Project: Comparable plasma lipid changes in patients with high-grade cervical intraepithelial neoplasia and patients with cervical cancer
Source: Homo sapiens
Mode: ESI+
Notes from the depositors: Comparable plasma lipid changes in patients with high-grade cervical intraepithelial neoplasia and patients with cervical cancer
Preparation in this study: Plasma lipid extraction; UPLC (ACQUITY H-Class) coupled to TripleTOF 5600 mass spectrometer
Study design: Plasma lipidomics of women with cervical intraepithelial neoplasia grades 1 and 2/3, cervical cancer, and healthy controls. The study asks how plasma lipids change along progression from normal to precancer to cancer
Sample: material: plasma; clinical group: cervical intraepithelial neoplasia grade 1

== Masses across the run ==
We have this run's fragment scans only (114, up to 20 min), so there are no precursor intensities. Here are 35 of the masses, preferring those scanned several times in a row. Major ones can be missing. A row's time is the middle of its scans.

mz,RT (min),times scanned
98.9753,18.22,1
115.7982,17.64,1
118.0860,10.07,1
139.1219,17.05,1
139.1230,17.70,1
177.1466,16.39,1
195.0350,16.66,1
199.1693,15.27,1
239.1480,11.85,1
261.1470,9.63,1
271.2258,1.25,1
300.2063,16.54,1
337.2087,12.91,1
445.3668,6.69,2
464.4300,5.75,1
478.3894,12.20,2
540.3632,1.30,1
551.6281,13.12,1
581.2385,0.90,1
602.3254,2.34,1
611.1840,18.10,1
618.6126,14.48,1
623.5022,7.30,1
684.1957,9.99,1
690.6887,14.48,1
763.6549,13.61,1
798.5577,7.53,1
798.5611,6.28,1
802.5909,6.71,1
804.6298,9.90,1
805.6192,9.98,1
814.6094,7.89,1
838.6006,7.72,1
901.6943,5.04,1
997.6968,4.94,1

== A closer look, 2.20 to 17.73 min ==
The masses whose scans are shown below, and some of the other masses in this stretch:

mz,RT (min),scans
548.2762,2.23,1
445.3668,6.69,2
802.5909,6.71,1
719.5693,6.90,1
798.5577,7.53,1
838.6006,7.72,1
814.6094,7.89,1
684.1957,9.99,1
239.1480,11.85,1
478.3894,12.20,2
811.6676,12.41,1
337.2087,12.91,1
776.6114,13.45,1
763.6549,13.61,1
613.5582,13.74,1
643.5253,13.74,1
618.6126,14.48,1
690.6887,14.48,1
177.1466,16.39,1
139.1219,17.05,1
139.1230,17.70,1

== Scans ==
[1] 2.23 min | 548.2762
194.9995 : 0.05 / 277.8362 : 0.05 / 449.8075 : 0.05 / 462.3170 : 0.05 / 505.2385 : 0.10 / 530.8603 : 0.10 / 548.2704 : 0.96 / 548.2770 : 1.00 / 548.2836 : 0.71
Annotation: Ion formula probably C27H44NNaO7P+. This ion alone may not settle the call.

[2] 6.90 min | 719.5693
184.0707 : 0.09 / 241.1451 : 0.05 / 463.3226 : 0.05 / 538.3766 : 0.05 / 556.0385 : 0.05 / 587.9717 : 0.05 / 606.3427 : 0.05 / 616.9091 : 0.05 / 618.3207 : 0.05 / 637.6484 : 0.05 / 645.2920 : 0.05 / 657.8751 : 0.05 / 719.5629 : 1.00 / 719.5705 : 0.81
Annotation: Ion formula probably C39H80N2O7P+.

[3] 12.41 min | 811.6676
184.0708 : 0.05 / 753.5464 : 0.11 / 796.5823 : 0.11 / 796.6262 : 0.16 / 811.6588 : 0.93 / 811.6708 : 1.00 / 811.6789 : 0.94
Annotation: Ion formula probably C47H92N2O6P+.

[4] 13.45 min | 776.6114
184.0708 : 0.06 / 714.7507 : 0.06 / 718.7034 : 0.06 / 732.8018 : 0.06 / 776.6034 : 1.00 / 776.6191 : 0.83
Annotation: Ion formula probably C43H87NO8P+.

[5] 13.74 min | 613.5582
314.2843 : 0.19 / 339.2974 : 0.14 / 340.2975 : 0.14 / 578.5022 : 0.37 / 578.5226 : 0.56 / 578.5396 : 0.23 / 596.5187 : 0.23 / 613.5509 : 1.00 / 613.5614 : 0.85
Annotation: Ion formula probably C37H74NO5+. What was isolated is the M+1 isotope of that ion. Confidence 0.81.

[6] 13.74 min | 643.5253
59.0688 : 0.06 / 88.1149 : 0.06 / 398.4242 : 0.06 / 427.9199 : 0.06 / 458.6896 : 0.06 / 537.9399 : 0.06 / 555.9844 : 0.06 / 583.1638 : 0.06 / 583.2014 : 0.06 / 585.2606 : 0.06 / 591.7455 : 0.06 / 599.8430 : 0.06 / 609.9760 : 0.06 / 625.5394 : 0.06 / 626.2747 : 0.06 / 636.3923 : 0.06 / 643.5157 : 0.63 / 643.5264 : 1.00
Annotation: Ion formula probably C39H72NaO5+. This ion alone may not settle the call.

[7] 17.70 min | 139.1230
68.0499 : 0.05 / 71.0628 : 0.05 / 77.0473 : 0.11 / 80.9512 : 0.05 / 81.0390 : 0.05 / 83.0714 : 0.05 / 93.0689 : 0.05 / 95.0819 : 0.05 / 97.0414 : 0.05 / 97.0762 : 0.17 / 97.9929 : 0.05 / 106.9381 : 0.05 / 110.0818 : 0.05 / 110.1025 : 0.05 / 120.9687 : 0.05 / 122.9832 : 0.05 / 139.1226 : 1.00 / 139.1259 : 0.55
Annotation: Ion formula probably C8H15N2+.

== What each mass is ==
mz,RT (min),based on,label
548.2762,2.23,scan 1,tentatively C27H44NNaO7P+
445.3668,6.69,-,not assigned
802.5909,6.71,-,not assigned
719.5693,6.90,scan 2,tentatively C39H80N2O7P+
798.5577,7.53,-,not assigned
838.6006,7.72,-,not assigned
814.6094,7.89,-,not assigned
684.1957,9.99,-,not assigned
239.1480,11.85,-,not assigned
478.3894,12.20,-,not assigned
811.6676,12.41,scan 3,tentatively C47H92N2O6P+
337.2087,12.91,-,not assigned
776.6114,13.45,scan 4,tentatively C43H87NO8P+
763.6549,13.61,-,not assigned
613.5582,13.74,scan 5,perhaps an isotope peak of C37H74NO5+
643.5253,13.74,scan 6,tentatively C39H72NaO5+
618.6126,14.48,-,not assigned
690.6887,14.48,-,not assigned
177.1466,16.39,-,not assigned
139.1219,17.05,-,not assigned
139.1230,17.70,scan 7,tentatively C8H15N2+